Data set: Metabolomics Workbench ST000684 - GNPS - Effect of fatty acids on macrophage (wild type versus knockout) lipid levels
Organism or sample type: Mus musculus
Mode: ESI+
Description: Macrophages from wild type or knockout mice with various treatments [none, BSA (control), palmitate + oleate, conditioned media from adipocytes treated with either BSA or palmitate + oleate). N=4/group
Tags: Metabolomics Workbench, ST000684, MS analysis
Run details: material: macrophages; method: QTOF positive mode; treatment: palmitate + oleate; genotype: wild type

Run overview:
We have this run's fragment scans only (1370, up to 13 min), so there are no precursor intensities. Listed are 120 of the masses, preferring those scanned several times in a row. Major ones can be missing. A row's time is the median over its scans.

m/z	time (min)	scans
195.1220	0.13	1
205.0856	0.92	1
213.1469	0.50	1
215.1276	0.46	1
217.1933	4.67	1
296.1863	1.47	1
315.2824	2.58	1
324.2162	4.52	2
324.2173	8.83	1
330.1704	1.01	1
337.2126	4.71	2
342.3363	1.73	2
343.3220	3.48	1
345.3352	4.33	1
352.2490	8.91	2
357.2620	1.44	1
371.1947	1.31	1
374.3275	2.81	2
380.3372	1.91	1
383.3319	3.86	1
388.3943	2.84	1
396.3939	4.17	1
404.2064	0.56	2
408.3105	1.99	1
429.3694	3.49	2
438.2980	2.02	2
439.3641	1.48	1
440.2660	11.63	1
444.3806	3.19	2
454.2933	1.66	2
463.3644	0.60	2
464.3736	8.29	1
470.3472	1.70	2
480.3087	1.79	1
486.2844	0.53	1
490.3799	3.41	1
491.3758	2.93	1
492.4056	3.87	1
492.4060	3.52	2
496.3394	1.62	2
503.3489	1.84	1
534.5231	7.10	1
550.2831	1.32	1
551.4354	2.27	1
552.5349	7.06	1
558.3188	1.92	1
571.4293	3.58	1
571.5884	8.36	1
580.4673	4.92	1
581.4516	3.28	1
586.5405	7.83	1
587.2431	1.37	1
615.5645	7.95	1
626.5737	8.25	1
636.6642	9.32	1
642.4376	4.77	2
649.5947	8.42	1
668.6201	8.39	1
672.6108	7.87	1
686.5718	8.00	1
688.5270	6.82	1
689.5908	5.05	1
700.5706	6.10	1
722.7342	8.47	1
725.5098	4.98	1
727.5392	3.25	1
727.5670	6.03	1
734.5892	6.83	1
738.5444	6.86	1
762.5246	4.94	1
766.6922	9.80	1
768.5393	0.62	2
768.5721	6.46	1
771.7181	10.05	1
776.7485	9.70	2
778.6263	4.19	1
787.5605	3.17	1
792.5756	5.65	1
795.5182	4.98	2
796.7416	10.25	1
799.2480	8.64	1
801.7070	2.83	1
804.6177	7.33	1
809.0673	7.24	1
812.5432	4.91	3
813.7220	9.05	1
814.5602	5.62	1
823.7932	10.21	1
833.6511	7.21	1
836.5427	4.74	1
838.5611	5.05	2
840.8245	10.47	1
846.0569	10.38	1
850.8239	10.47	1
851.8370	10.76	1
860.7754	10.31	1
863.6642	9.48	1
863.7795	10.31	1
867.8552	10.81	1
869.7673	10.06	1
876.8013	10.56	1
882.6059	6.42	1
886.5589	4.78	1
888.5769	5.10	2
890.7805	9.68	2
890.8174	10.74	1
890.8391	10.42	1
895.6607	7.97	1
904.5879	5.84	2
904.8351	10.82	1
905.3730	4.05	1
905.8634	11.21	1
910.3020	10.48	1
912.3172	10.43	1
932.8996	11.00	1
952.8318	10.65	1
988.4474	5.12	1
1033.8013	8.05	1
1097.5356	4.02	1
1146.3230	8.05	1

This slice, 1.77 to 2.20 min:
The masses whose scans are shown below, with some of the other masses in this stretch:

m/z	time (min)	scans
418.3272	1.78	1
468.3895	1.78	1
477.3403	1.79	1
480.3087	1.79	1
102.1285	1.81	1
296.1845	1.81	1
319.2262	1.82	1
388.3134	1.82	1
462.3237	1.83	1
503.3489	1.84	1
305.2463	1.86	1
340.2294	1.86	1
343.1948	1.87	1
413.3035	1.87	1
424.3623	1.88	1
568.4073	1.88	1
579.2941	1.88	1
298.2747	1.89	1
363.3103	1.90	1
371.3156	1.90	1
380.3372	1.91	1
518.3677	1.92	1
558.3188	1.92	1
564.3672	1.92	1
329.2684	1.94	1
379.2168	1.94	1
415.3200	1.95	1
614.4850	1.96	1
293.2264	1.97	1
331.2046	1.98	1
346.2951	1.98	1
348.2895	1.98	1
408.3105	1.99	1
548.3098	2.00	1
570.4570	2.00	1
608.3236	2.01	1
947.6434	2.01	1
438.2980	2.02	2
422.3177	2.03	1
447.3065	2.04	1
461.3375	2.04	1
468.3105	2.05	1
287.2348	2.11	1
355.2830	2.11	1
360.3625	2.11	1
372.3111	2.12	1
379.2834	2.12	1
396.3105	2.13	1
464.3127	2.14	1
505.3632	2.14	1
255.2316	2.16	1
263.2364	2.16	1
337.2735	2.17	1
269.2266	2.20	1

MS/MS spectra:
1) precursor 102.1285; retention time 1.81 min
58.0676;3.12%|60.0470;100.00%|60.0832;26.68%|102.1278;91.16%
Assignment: Ion formula probably C6H16N+.

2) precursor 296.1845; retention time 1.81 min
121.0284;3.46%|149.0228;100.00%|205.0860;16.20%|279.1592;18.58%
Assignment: Likely Dibutyl phthalate, CCCCOC(=O)c1ccccc1C(=O)OCCCC or a close isomer (C16H22O4, [M+NH4]+).
Candidates for C16H22O4 [M+NH4]+, with the chance of each:
Dibutyl phthalate, CCCCOC(=O)c1ccccc1C(=O)OCCCC 0.45
Diisobutyl phthalate, CC(C)COC(=O)c1ccccc1C(=O)OCC(C)C 0.03
other 0.52
Peak formulas, by exact mass:
149.0228 C8H5O3+
279.1592 C16H23O4+

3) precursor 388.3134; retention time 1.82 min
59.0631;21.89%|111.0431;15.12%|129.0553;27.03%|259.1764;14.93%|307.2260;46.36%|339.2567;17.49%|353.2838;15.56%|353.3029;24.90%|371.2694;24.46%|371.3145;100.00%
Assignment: By mass alone: 129.0553 C6H9O3+. No confident formula. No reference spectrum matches.

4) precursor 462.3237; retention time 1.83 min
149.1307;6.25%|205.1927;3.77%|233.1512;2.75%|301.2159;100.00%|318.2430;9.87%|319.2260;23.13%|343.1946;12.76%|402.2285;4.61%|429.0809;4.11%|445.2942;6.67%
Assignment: Composition C27H44NO5+; not identified further.
Peak formulas, by exact mass:
301.2159 C20H29O2+
318.2430 C20H32NO2+
319.2260 C20H31O3+
445.2942 C27H41O5+

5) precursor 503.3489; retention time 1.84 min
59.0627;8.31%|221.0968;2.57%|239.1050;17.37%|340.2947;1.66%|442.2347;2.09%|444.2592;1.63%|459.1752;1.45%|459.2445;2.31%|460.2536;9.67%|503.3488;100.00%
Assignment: Composition C29H47N2O5+; not identified further. This ion alone may not settle the call.

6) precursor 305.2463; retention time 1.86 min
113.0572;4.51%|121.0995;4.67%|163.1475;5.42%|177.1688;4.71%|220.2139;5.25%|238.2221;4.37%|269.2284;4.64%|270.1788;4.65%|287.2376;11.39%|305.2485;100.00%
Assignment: Ion formula probably C20H33O2+.

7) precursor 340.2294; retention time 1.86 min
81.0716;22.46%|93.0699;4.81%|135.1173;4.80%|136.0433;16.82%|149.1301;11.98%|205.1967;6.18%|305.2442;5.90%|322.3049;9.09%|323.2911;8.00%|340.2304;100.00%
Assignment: Ion formula probably C19H34NO2S+. A better scan would help confirm this.

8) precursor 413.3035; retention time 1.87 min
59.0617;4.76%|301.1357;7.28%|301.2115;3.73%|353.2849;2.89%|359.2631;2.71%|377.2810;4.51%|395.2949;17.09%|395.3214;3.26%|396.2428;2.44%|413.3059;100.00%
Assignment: Ion formula probably C27H41O3+.

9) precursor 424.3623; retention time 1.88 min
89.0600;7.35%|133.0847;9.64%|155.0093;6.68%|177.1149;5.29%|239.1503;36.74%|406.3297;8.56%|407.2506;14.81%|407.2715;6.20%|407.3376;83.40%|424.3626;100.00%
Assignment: [M+NH4]+ of C22H46O6; a weak lead is Laureth-5, CCCCCCCCCCCCOCCOCCOCCOCCOCCO or something close to it. A better scan would help confirm this.
Peak formulas, by exact mass:
407.3376 C22H47O6+
424.3626 C22H50NO6+ precursor

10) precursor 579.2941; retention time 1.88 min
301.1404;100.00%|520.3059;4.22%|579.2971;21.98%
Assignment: Composition C32H44NaO8+; not identified further. A better scan would help confirm this.
Peak formulas, by exact mass:
301.1404 C16H22NaO4+
579.2971 C32H44NaO8+ precursor

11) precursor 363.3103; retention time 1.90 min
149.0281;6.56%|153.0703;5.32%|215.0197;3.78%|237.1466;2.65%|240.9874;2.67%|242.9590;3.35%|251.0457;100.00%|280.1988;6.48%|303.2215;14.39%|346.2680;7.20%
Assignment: Ion formula probably C20H43O5+. A better scan would help confirm this.

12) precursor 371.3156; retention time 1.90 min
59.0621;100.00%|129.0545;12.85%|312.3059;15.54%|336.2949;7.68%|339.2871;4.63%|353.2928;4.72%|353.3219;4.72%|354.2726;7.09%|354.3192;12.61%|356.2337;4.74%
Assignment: Ion formula probably C22H43O4+. This spectrum alone may not be enough to confirm it.

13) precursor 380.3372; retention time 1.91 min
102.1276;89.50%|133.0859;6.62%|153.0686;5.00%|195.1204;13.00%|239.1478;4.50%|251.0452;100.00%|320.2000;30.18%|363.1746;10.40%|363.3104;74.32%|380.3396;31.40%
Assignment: Composition C20H46NO5+; not identified further.
Peak formulas, by exact mass:
363.3104 C20H43O5+
380.3396 C20H46NO5+ precursor

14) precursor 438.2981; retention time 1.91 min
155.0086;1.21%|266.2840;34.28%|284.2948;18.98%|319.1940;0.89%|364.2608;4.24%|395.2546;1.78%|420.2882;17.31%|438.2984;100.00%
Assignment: LPE O-16:1, C21H44NO6P, [M+H]+ (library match).
Peak formulas, by exact mass:
266.2840 C18H36N+
284.2948 C18H38NO+
364.2608 C18H39NO4P+
420.2882 C21H43NO5P+
438.2984 C21H45NO6P+ precursor

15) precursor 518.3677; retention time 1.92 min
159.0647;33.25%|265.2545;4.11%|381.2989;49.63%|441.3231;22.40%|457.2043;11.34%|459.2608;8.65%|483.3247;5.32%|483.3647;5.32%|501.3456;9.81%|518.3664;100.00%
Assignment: C27H52NO8+; most likely C27H48O8 as [M+NH4]+. No structure assigned. A better scan would help confirm this.
Candidates for C27H48O8 [M+NH4]+, with the chance of each:
2,3-diacetyloxypropyl 12-acetyloxyoctadecanoate, CCCCCCC(CCCCCCCCCCC(=O)OCC(COC(C)=O)OC(C)=O)OC(C)=O 0.16
2,3-diacetyloxypropyl 9-acetyloxyoctadecanoate, CCCCCCCCCC(CCCCCCCC(=O)OCC(COC(C)=O)OC(C)=O)OC(C)=O 0.11
2,3-diacetyloxypropyl 10-acetyloxyoctadecanoate, CCCCCCCCC(CCCCCCCCC(=O)OCC(COC(C)=O)OC(C)=O)OC(C)=O 0.08
1,3-diacetyloxypropan-2-yl 9-acetyloxyoctadecanoate, CCCCCCCCCC(CCCCCCCC(=O)OC(COC(C)=O)COC(C)=O)OC(C)=O 0.07
1,3-diacetyloxypropan-2-yl 12-acetyloxyoctadecanoate, CCCCCCC(CCCCCCCCCCC(=O)OC(COC(C)=O)COC(C)=O)OC(C)=O 0.06
other 0.52
Peak formulas, by exact mass:
159.0647 C7H11O4+
381.2989 C23H41O4+
441.3231 C25H45O6+
518.3664 C27H52NO8+ precursor

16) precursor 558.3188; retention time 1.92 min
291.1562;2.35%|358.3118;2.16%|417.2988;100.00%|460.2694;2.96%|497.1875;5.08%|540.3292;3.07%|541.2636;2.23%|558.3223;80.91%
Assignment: Composition C28H49NO8P+; not identified further.
Peak formulas, by exact mass:
417.2988 C26H41O4+
558.3223 C28H49NO8P+ precursor

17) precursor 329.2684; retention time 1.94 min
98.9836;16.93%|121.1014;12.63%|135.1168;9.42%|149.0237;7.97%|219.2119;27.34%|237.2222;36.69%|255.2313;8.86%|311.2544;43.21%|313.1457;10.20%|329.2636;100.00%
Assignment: By mass alone: 121.1014 C9H13+. No confident formula. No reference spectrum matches.

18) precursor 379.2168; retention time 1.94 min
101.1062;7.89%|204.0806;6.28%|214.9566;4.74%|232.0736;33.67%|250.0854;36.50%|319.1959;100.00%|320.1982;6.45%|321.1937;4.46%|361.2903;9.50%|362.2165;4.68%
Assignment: Precursor loses C2H4O2 to 319.1959. By mass alone: 101.1062 C5H13N2+. No confident formula. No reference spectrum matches.

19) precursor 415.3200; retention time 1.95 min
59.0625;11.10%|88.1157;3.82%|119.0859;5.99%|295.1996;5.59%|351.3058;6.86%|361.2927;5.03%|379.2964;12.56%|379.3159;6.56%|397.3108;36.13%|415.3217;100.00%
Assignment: Composition C27H43O3+; not identified further.
Candidates, with the chance of each:
Calcitetrol, C=C1C(=CC=C2CCCC3(C)C2CCC3C(C)CCC(O)C(C)(C)O)CC(O)CC1O as [M+H-H2O]+ 0.19
C=C1C(=CC=C2C=CCC3(C)C2CCC3C(C)CCCC(C)(C)O)CC(O)CC1O as [M+H]+ 0.08
other 0.73
Peak formulas, by exact mass:
119.0859 C9H11+
351.3058 C26H39+
397.3108 C27H41O2+
415.3217 C27H43O3+ precursor

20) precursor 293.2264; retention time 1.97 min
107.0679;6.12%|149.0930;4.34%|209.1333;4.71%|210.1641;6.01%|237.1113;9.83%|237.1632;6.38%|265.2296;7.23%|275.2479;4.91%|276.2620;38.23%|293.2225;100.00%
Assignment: Precursor loses C4H8 to 237.1632. No confident formula. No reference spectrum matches.

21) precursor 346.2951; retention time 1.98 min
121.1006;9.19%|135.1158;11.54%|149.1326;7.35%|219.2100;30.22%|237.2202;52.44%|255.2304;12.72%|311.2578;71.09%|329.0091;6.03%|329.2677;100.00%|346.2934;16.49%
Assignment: C19H40NO4+; most likely C19H36O4 as [M+NH4]+. No structure assigned.
Peak formulas, by exact mass:
121.1006 C9H13+
135.1158 C10H15+
149.1326 C11H17+
219.2100 C16H27+
237.2202 C16H29O+
255.2304 C16H31O2+
311.2578 C19H35O3+
329.2677 C19H37O4+
346.2934 C19H40NO4+ precursor

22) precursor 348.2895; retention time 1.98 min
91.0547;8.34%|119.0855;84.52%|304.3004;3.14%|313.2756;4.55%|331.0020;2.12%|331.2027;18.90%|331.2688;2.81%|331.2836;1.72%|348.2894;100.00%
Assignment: Composition C22H38NO2+; not identified further.
Peak formulas, by exact mass:
91.0547 C7H7+
119.0855 C9H11+
348.2894 C22H38NO2+ precursor

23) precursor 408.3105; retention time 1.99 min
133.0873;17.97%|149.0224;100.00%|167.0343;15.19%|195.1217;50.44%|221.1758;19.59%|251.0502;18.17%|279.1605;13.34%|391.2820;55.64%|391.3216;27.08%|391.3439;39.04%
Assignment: Composition C24H42NO4+; not identified further. Class: Benzene and substituted derivatives.
Candidates for C24H38O4 [M+NH4]+, with the chance of each:
Dioctyl Phthalate, CCCCCCCCOC(=O)c1ccccc1C(=O)OCCCCCCCC 0.12
Bis(2-ethylhexyl) terephthalate, CCCCC(CC)COC(=O)c1ccc(C(=O)OCC(CC)CCCC)cc1 0.08
CCCCCCC(C)OC(=O)c1ccccc1C(=O)OC(C)CCCCCC 0.04
other 0.76
Peak formulas, by exact mass:
149.0224 C8H5O3+
167.0343 C8H7O4+
221.1758 C11H25O4+
279.1605 C16H23O4+
391.2820 C24H39O4+

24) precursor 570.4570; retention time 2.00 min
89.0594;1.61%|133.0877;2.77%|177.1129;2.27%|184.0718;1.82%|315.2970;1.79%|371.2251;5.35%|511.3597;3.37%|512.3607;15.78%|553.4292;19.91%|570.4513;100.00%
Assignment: Precursor loses NH3 to 553.4292. By mass alone: 89.0594 C4H9O2+. No confident formula. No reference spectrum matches.

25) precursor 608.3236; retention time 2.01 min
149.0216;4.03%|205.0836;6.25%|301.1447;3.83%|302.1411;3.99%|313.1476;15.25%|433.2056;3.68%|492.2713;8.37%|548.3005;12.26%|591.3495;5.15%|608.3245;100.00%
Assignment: Precursor loses C2H4O2 to 548.3005. No confident formula. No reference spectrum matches.

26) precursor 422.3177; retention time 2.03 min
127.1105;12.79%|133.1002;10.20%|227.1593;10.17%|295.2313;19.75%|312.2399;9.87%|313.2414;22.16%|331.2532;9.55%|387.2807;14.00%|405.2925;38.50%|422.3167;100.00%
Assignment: Precursor loses NH3 to 405.2925, H2O + NH3 to 387.2807, C3H9NO2 to 331.2532. By mass alone: 133.1002 C10H13+. Candidate ion formulas, none certain: C24H44N3OS+ 0.20. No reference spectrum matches.

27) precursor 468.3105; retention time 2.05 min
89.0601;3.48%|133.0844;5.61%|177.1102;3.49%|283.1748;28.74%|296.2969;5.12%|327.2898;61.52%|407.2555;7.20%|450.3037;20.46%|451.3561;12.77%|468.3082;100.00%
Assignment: Fragments are those of a lysophosphatidylethanolamine. Mass fits LPE 17:0, C22H46NO7P, as [M+H]+. The spectrum gives chain length, not branching or attachment site.
Peak formulas, by exact mass:
89.0601 C4H9O2+
327.2898 C20H39O3+
407.2555 C20H40O6P+
468.3082 C22H47NO7P+ precursor

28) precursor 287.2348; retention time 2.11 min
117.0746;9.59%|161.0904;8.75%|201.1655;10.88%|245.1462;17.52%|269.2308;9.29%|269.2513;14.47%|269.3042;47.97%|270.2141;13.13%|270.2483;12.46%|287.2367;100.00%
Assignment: Composition C20H31O+; not identified further. A better scan would help confirm this.

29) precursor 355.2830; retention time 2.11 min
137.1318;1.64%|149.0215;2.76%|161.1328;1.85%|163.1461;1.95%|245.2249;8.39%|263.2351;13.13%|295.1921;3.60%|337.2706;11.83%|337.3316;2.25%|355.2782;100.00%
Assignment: Precursor loses H2O to 337.2706. By mass alone: 137.1318 C10H17+. No confident formula. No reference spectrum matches.

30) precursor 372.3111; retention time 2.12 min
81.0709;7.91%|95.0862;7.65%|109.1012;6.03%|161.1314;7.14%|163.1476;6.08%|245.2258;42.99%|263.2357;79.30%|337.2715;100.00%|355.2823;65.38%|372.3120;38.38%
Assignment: Composition C21H42NO4+; not identified further.
Peak formulas, by exact mass:
95.0862 C7H11+
109.1012 C8H13+
161.1314 C12H17+
163.1476 C12H19+
245.2258 C18H29+
263.2357 C18H31O+
337.2715 C21H37O3+
355.2823 C21H39O4+
372.3120 C21H42NO4+ precursor

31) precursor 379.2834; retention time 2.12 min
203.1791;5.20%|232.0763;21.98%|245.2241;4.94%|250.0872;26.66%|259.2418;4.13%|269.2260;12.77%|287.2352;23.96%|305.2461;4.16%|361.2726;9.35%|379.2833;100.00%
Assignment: Composition C23H39O4+; not identified further.
Peak formulas, by exact mass:
203.1791 C15H23+
259.2418 C19H31+
269.2260 C20H29+
287.2352 C20H31O+
305.2461 C20H33O2+
361.2726 C23H37O3+
379.2833 C23H39O4+ precursor

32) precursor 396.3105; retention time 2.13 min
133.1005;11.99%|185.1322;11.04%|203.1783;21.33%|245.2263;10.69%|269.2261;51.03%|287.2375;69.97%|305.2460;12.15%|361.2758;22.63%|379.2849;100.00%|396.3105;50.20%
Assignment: Tentatively the lipid MG 20:4 (C23H38O4, [M+NH4]+).
Peak formulas, by exact mass:
133.1005 C10H13+
185.1322 C14H17+
203.1783 C15H23+
245.2263 C18H29+
269.2261 C20H29+
287.2375 C20H31O+
305.2460 C20H33O2+
379.2849 C23H39O4+
396.3105 C23H42NO4+ precursor

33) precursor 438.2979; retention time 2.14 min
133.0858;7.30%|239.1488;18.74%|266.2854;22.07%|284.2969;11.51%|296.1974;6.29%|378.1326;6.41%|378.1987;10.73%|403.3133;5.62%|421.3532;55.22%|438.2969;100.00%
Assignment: Ion formula probably C21H45NO6P+.

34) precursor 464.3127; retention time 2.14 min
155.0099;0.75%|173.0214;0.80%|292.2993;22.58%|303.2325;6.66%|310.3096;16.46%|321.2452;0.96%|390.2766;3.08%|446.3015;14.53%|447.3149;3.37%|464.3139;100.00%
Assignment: [M+H]+ of LPE O-18:2, C23H46NO6P.
Peak formulas, by exact mass:
292.2993 C20H38N+
303.2325 C20H31O2+
310.3096 C20H40NO+
390.2766 C20H41NO4P+
446.3015 C23H45NO5P+
464.3139 C23H47NO6P+ precursor

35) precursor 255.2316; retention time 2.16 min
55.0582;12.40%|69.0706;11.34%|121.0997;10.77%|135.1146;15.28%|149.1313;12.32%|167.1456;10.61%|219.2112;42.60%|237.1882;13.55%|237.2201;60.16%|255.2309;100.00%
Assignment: Composition C16H31O2+; not identified further.
Peak formulas, by exact mass:
69.0706 C5H9+
219.2112 C16H27+
237.2201 C16H29O+
255.2309 C16H31O2+ precursor

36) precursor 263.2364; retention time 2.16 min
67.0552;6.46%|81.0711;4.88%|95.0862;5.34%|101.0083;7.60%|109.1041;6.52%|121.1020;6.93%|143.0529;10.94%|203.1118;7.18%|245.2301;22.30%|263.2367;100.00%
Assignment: Ion formula probably C18H31O+.

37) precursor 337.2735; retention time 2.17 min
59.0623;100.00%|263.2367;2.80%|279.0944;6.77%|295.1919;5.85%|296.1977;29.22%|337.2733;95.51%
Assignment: Ion formula probably C21H37O3+.

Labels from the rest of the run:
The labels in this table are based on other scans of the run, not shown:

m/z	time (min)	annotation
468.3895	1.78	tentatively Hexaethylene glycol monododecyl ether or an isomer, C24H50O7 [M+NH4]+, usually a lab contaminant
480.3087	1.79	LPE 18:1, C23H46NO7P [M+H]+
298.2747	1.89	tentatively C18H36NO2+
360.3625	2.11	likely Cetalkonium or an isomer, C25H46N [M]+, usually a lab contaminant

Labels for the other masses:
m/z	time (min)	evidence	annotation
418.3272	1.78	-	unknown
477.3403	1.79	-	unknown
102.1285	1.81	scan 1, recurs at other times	tentatively C6H16N+ (perhaps background, or a peak's tail)
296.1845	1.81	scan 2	likely Dibutyl phthalate or an isomer, C16H22O4 [M+NH4]+, usually a lab contaminant
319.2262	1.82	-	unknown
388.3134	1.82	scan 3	unknown
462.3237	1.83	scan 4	C27H44NO5+
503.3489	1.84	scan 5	probably C29H47N2O5+
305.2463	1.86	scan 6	tentatively C20H33O2+
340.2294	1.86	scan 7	tentatively C19H34NO2S+
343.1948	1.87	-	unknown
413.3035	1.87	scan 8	tentatively C27H41O3+
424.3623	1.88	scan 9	tentatively Laureth-5 or an isomer, C22H46O6 [M+NH4]+, usually a lab contaminant
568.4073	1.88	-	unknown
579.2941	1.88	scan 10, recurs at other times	probably C32H44NaO8+ (perhaps background, or a peak's tail)
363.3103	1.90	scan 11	tentatively C20H43O5+
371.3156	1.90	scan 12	tentatively C22H43O4+
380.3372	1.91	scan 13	C20H46NO5+
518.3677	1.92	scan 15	probably C27H48O8 [M+NH4]+
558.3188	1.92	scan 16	C28H49NO8P+
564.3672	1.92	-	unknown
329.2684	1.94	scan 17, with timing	probably [M+H]+ of the molecule that gives 346.2951 (C19H36O4)
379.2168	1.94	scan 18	unknown
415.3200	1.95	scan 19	C27H43O3+
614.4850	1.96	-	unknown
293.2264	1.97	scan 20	unknown
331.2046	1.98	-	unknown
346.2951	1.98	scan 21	probably C19H36O4 [M+NH4]+
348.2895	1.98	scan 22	C22H38NO2+
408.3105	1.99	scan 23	C24H42NO4+
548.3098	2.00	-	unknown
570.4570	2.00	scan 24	unknown
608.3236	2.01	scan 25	unknown
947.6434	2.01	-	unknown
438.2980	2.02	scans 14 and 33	putatively LPE O-16:1, C21H44NO6P [M+H]+
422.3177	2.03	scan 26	unknown
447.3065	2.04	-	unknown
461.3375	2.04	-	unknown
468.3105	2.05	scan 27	LPE 17:0, C22H46NO7P [M+H]+
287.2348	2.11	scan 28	probably C20H31O+
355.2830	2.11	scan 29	unknown
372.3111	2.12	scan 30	C21H42NO4+
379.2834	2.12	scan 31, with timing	probably [M+H]+ of the molecule that gives 396.3105 (tentatively MG 20:4)
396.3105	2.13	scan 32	tentatively MG 20:4, C23H38O4 [M+NH4]+
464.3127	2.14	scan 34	LPE O-18:2, C23H46NO6P [M+H]+
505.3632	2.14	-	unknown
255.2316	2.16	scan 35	C16H31O2+
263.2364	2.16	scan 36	tentatively C18H31O+
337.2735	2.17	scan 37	tentatively C21H37O3+
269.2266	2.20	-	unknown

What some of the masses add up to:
- At 1.98 min, 2 masses probably come from one molecule, C19H36O4: 346.2951 [M+NH4]+ and 329.2684 [M+H]+.
- At 2.13 min, 2 masses probably come from one molecule, tentatively MG 20:4 (C23H38O4): 396.3105 [M+NH4]+ and 379.2834 [M+H]+.